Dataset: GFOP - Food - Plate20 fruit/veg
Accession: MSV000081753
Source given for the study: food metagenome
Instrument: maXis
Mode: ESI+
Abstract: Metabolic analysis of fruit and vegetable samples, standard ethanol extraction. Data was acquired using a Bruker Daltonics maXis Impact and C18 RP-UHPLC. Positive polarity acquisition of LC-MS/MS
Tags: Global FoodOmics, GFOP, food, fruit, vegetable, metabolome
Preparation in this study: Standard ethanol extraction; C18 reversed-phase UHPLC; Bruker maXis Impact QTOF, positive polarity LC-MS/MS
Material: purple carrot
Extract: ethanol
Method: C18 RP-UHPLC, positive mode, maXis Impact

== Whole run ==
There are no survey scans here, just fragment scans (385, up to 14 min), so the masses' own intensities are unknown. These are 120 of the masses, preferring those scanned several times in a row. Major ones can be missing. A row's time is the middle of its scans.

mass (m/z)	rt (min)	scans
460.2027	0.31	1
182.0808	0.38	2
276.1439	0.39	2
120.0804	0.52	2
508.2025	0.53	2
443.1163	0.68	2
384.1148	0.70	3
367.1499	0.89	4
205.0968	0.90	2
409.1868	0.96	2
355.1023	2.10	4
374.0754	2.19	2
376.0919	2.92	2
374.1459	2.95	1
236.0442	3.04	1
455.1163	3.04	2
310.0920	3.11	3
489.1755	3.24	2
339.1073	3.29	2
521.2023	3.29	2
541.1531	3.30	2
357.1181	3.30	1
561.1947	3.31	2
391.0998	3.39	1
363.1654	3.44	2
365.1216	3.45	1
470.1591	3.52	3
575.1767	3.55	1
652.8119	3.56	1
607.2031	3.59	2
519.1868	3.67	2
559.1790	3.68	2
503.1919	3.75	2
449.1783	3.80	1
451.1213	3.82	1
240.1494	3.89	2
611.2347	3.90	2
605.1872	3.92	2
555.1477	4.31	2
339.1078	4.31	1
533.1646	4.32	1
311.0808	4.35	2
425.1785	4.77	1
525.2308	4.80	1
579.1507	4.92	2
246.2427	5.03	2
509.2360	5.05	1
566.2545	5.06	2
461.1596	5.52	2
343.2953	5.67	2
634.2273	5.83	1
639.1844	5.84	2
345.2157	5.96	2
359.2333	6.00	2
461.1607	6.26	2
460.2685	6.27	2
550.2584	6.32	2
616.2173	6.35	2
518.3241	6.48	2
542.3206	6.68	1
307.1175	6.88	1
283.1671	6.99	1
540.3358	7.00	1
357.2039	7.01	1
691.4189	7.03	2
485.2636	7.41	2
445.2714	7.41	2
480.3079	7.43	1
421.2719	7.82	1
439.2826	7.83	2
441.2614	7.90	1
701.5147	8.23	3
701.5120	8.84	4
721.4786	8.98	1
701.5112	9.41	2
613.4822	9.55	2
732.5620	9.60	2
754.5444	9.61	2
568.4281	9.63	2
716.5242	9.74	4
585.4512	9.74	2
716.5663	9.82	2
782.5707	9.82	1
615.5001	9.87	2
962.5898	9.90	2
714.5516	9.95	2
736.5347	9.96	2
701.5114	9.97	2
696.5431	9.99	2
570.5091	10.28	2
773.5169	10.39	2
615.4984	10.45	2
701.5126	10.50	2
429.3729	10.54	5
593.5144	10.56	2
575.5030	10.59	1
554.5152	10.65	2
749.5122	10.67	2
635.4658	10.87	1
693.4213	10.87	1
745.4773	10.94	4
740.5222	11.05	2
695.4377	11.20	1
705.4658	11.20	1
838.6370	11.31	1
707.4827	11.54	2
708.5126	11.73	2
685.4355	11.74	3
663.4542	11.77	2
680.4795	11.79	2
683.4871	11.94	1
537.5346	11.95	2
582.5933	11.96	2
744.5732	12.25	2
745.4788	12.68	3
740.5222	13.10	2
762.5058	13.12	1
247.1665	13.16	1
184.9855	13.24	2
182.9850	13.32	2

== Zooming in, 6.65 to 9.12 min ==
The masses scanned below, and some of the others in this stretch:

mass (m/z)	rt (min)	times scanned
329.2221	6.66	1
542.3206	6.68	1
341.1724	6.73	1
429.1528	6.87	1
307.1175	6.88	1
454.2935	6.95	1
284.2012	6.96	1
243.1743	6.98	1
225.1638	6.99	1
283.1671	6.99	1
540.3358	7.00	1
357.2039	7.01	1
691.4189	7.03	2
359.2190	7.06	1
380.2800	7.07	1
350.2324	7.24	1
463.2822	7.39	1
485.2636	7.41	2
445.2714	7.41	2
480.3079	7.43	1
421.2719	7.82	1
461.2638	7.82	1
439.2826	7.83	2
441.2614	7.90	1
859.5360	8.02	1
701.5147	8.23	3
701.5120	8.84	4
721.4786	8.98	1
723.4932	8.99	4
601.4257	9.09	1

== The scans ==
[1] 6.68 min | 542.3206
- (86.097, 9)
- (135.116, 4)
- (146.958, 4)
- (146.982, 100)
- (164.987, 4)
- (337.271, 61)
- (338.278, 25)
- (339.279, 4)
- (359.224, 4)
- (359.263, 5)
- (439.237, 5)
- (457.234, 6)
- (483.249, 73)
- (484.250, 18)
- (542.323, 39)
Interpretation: Losses from the precursor: C3H9N to 483.249. C26H50NNaO7P+; most likely C26H50NO7P as [M+Na]+. No structure assigned. Estimated probability 0.98. Likely class: Glycerophospholipids.

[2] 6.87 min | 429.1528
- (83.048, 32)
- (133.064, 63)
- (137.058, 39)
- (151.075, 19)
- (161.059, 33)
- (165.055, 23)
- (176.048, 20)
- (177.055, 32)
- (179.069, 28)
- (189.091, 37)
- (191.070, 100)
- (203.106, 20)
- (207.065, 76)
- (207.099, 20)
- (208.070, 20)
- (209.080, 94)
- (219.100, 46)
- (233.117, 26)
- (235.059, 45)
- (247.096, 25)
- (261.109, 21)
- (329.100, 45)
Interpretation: Assigned product ions: 209.080 C11H13O4+, 207.065 C11H11O4+, 191.070 C11H11O3+. [M+Na]+ of C21H26O8; a weak lead is CC=C(C)C(=O)OC(c1cc(OC)c2c(c1)OCO2)C(C)OC(=O)C1(C)OC1C or something close to it. Estimated probability 0.51. Likely class: Benzodioxoles.
Possible structures for C21H26O8 [M+Na]+ (probability):
  0.19 CC=C(C)C(=O)OC(c1cc(OC)c2c(c1)OCO2)C(C)OC(=O)C1(C)OC1C
  0.14 COc1cc(C(OC(=O)C=C(C)C)C(C)OC(=O)C2(C)OC2C)cc2c1OCO2
  0.67 not listed

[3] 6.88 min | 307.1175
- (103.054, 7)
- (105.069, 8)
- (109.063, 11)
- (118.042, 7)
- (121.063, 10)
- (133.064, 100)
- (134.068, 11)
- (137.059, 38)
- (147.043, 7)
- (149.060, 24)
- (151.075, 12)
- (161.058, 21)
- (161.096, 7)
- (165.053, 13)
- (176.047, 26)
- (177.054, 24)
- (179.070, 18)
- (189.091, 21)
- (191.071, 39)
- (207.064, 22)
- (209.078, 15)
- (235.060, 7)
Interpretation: Fragment formulas: 191.071 C11H11O3+, 149.060 C9H9O2+, 137.059 C8H9O2+, 133.064 C9H9O+. The ion is C16H19O6+. Estimated probability 0.98.

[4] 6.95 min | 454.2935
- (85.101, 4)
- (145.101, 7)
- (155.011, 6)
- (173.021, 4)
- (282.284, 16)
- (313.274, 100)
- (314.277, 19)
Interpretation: Assigned ions: 313.274 C19H37O3+, 145.101 C11H13+. LPE 16:0, C21H44NO7P, [M+H]+; lysophosphatidylethanolamine by its class-specific fragments.

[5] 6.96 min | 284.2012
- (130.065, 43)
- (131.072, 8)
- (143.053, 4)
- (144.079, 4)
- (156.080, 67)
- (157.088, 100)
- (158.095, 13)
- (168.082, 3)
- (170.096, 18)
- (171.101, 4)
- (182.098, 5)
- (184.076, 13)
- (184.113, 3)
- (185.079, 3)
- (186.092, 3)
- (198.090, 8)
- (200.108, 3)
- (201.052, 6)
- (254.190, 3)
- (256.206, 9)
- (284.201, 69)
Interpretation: C19H26NO+; most likely C19H25NO as [M+H]+. No structure assigned. Estimated probability 0.93.

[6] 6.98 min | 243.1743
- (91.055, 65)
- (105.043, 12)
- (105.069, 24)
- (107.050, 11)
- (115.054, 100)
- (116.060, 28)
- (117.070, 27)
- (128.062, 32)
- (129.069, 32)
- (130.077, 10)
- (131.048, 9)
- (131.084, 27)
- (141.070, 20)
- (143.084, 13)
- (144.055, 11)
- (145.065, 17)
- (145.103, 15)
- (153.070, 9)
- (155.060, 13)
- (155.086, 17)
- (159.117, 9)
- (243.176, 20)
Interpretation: The ion is C17H23O+. Another ion of the same compound would help confirm this. Estimated probability 0.98.

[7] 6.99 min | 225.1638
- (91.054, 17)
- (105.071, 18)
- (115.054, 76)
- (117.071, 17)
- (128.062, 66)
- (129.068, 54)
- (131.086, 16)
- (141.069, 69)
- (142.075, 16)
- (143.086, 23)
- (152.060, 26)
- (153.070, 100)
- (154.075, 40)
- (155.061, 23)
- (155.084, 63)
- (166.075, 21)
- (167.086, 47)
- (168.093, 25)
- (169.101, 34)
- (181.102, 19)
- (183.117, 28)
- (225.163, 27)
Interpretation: Assigned product ions: 167.086 C13H11+, 153.070 C12H9+, 141.069 C11H9+, 115.054 C9H7+. The ion is C17H21+. Estimated probability 1.00.

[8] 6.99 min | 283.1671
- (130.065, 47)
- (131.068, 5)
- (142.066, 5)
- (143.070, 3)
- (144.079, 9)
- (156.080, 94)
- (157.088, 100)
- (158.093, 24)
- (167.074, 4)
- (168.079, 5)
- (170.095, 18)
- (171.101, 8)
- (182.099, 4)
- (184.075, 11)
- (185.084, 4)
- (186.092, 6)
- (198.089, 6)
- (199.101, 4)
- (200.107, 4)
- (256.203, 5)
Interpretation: Unknown.

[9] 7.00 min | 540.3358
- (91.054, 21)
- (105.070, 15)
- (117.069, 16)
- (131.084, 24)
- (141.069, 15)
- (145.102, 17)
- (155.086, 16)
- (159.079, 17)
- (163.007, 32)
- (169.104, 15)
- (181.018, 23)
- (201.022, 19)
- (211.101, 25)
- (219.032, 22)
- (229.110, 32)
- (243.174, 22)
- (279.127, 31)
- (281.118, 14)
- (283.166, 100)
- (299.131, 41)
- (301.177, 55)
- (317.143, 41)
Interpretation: Small ions: 145.102 C11H13+, 117.069 C9H9+, 105.070 C8H9+, 91.054 C7H7+.

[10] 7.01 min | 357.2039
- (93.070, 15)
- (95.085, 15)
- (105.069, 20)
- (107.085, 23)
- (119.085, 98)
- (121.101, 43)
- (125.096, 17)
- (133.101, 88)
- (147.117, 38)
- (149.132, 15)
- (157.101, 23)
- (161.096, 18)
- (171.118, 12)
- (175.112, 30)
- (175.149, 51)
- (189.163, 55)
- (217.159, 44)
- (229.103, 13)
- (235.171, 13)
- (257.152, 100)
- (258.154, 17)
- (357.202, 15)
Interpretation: C20H30NaO4+; most likely C20H30O4 as [M+Na]+. No structure assigned. Estimated probability 0.90.
Possible structures for C20H30O4 [M+Na]+ (probability):
  0.18 Crispanone, CC=C(C)C(=O)OC1C=C(C)CCC2(O)C(C(C)C)CC(=O)C12C
  0.09 Lapidine, CC=C(C)C(=O)OC1CC(C)=CC(=O)C2(C)CCC(O)(C(C)C)C12
  0.73 not listed

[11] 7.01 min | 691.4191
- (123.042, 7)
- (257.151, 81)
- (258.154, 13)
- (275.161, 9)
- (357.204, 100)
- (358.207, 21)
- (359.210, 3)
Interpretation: Comes out with scan 10, and the two masses fit one molecule, C20H30O4, as [M+Na]+ there and [2M+Na]+ here. So this ion is probably C40H60NaO8+.

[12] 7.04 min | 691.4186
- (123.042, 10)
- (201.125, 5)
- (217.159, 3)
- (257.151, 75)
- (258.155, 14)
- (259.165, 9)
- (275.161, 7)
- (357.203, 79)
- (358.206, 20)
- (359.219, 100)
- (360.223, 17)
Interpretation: Appears at about the same time as scan 10, and the two masses fit one molecule, C20H30O4, as [M+Na]+ there and [2M+Na]+ here. So this ion is probably C40H60NaO8+.

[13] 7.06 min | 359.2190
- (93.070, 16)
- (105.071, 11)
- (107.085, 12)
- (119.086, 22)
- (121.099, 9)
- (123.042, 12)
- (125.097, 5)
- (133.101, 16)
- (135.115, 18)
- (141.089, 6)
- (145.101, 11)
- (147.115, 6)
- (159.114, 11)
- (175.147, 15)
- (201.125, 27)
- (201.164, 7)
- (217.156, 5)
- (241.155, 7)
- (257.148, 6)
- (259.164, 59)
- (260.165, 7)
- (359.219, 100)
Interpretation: C20H32NaO4+; most likely C20H32O4 as [M+Na]+. No structure assigned. Estimated probability 0.97. Likely class: Prenol lipids.

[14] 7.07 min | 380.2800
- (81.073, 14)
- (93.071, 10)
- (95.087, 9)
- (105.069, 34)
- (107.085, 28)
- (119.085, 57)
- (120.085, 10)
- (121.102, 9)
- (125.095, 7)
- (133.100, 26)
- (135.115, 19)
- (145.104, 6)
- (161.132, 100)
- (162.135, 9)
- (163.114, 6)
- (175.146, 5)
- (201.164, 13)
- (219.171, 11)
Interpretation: Fragment formulas: 161.132 C12H17+, 119.085 C9H11+, 107.085 C8H11+, 105.069 C8H9+. The ion is C22H38NO4+. Estimated probability 1.00.

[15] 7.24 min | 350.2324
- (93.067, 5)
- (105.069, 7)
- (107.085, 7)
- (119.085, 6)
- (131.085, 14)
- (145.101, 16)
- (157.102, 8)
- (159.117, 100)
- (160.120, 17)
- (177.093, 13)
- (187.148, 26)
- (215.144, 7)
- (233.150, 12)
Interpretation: Assigned ions: 187.148 C14H19+, 159.117 C12H15+. C20H32NO4+; most likely C20H28O4 as [M+NH4]+. No structure assigned. Estimated probability 0.97. Likely class: Prenol lipids.

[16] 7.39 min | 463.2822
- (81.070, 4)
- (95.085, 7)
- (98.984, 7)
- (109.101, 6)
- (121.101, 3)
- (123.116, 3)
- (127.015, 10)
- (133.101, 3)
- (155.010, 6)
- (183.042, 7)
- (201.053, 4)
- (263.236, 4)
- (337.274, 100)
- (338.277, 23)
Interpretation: [M+H]+ of C23H43O7P; a weak lead is CCCCCC=CCC=CCCCCCCCC(=O)OCC(O)COP(=O)(O)OCC or something close to it. Estimated probability 0.53. Likely class: Glycerophospholipids.
Possible structures for C23H43O7P [M+H]+ (probability):
  0.41 CCCCCC=CCC=CCCCCCCCC(=O)OCC(O)COP(=O)(O)OCC
  0.05 CCCCCC=CCC=CCCCCCCCC(=O)OC(CO)COP(=O)(O)OCC (in silico)
  0.54 not listed

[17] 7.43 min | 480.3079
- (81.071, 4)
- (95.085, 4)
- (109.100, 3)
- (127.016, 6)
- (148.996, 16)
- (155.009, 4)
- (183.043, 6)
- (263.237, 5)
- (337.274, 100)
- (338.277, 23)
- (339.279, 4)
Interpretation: Comes out with scan 16, and the two masses fit one molecule, C23H43O7P, as [M+H]+ there and [M+NH4]+ here. The ion is then C23H47NO7P+.
Possible structures for C23H43O7P [M+NH4]+ (probability):
  0.45 CCCCCC=CCC=CCCCCCCCC(=O)OCC(O)COP(=O)(O)OCC
  0.06 CCCCCC=CCC=CCCCCCCCC(=O)OCC(O)COP(=O)(OC)OC (in silico)
  0.49 not listed

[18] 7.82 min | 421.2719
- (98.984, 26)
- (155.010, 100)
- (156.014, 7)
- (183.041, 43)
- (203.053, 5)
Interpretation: Best ion formula, uncertain: C21H42O6P+. Estimated probability 0.58.

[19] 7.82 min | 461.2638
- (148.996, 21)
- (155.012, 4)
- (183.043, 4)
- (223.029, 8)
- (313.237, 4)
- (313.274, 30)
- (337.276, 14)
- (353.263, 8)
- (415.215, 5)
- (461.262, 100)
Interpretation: [M+Na]+ of C21H43O7P; a weak lead is CCCCCCCCCCCCCCCC(=O)OCC(O)COP(=O)(O)OCC or something close to it.

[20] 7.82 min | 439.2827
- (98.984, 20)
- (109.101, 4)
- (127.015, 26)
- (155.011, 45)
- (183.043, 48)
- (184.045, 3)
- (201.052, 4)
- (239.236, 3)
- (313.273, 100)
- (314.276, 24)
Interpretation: Elutes with scan 19, and the two masses fit one molecule, C21H43O7P, as [M+Na]+ there and [M+H]+ here. Assigned ions: 313.273 C19H37O3+, 155.011 C3H8O5P+, 127.015 C2H8O4P+, 98.984 H4O4P+. [M+H]+ of C21H43O7P; a weak lead is CCCCCCCCCCCCCCCC(=O)OCC(O)COP(=O)(O)OCC or something close to it. Estimated probability 0.69. Likely class: Glycerophospholipids.

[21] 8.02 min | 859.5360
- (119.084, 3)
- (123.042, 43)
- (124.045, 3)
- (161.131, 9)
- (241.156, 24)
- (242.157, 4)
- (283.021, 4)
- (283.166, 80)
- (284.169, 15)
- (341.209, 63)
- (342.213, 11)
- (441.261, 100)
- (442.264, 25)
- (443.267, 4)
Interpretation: Best ion formula, uncertain: C50H76NaO10+. Estimated probability 0.80. Likely class: Prenol lipids.

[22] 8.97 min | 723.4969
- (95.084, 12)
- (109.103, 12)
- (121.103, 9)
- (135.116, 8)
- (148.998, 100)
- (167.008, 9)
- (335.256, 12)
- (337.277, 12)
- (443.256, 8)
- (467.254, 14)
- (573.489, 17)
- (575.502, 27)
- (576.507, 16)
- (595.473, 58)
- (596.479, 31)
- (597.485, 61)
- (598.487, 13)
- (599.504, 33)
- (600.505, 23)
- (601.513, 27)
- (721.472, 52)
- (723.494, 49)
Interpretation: Best ion formula, uncertain: C41H72O8P+. Another ion of the same compound would help confirm this.

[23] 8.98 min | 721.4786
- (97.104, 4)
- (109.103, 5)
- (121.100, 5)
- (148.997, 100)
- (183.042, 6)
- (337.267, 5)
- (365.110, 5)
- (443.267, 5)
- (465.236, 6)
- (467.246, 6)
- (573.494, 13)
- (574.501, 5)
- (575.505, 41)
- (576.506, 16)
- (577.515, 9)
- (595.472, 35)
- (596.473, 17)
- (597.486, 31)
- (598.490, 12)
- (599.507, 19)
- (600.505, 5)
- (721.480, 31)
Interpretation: Peaks explained: 597.486 C37H66NaO4+, 575.505 C37H67O4+, 148.997 C2H7NaO4P+. C39H71NaO8P+; most likely C39H71O8P as [M+Na]+. No structure assigned. Estimated probability 0.94. Likely class: Glycerophospholipids.

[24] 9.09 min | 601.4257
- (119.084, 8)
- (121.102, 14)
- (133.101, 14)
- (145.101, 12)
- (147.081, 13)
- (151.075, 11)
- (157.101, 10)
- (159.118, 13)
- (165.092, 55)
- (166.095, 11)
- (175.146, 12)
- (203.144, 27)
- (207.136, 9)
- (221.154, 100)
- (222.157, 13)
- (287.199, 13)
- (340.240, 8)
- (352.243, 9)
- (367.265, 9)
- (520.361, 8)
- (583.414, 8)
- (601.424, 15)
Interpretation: Fragments: 221.154 C14H21O2+, 203.144 C14H19O+, 165.092 C10H13O2+, 121.102 C9H13+. The ion is C40H57O4+. Estimated probability 1.00. Likely class: Prenol lipids.

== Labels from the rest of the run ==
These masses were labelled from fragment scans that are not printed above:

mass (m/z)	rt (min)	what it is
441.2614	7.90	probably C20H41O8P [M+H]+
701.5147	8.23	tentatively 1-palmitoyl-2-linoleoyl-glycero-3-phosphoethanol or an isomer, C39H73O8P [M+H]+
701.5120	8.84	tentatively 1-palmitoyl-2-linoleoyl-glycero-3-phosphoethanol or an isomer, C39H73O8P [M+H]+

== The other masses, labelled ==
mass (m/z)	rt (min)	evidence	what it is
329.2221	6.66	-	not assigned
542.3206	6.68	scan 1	probably C26H50NO7P [M+Na]+
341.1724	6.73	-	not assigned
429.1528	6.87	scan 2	tentatively CC=C(C)C(=O)OC(c1cc(OC)c2c(c1)OCO2)C(C)OC(=O)C1(C)OC1C or an isomer, C21H26O8 [M+Na]+
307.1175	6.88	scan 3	C16H19O6+
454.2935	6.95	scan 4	LPE 16:0, C21H44NO7P [M+H]+
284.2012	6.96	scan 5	probably C19H25NO [M+H]+
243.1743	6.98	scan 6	probably C17H23O+
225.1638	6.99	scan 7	C17H21+
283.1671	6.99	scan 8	not assigned
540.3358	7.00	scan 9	not assigned
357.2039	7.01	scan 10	probably C20H30O4 [M+Na]+
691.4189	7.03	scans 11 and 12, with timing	probably [2M+Na]+ of the molecule that gives 357.2039 (C20H30O4)
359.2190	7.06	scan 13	probably C20H32O4 [M+Na]+
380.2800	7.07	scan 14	C22H38NO4+
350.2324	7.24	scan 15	probably C20H28O4 [M+NH4]+
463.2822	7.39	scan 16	tentatively CCCCCC=CCC=CCCCCCCCC(=O)OCC(O)COP(=O)(O)OCC or an isomer, C23H43O7P [M+H]+
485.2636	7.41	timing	probably [M+Na]+ of the molecule that gives 463.2822 (tentatively CCCCCC=CCC=CCCCCCCCC(=O)OCC(O)COP(=O)(O)OCC or an isomer)
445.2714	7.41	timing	probably [M+H-H2O]+ of the molecule that gives 463.2822 (tentatively CCCCCC=CCC=CCCCCCCCC(=O)OCC(O)COP(=O)(O)OCC or an isomer)
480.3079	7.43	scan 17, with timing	probably [M+NH4]+ of the molecule that gives 463.2822 (tentatively CCCCCC=CCC=CCCCCCCCC(=O)OCC(O)COP(=O)(O)OCC or an isomer)
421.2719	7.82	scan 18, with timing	probably [M+H-H2O]+ of the molecule that gives 439.2826 (tentatively CCCCCCCCCCCCCCCC(=O)OCC(O)COP(=O)(O)OCC or an isomer)
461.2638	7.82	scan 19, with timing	probably [M+Na]+ of the molecule that gives 439.2826 (tentatively CCCCCCCCCCCCCCCC(=O)OCC(O)COP(=O)(O)OCC or an isomer)
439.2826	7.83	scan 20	tentatively CCCCCCCCCCCCCCCC(=O)OCC(O)COP(=O)(O)OCC or an isomer, C21H43O7P [M+H]+
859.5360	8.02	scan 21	tentatively C50H76NaO10+
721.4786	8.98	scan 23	probably C39H71O8P [M+Na]+
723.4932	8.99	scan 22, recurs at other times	tentatively C41H72O8P+ (perhaps background, or a peak's tail)
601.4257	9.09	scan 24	C40H57O4+

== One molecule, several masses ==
- At 7.01 min, 2 masses probably come from one molecule, C20H30O4: 357.2039 [M+Na]+ and 691.4189 [2M+Na]+.
- At 7.39 min, 4 masses probably come from one molecule, tentatively CCCCCC=CCC=CCCCCCCCC(=O)OCC(O)COP(=O)(O)OCC or an isomer (C23H43O7P): 463.2822 [M+H]+, 485.2636 [M+Na]+, 480.3079 [M+NH4]+ and 445.2714 [M+H-H2O]+.
- At 7.83 min, 3 masses probably come from one molecule, tentatively CCCCCCCCCCCCCCCC(=O)OCC(O)COP(=O)(O)OCC or an isomer (C21H43O7P): 439.2826 [M+H]+, 461.2638 [M+Na]+ and 421.2719 [M+H-H2O]+.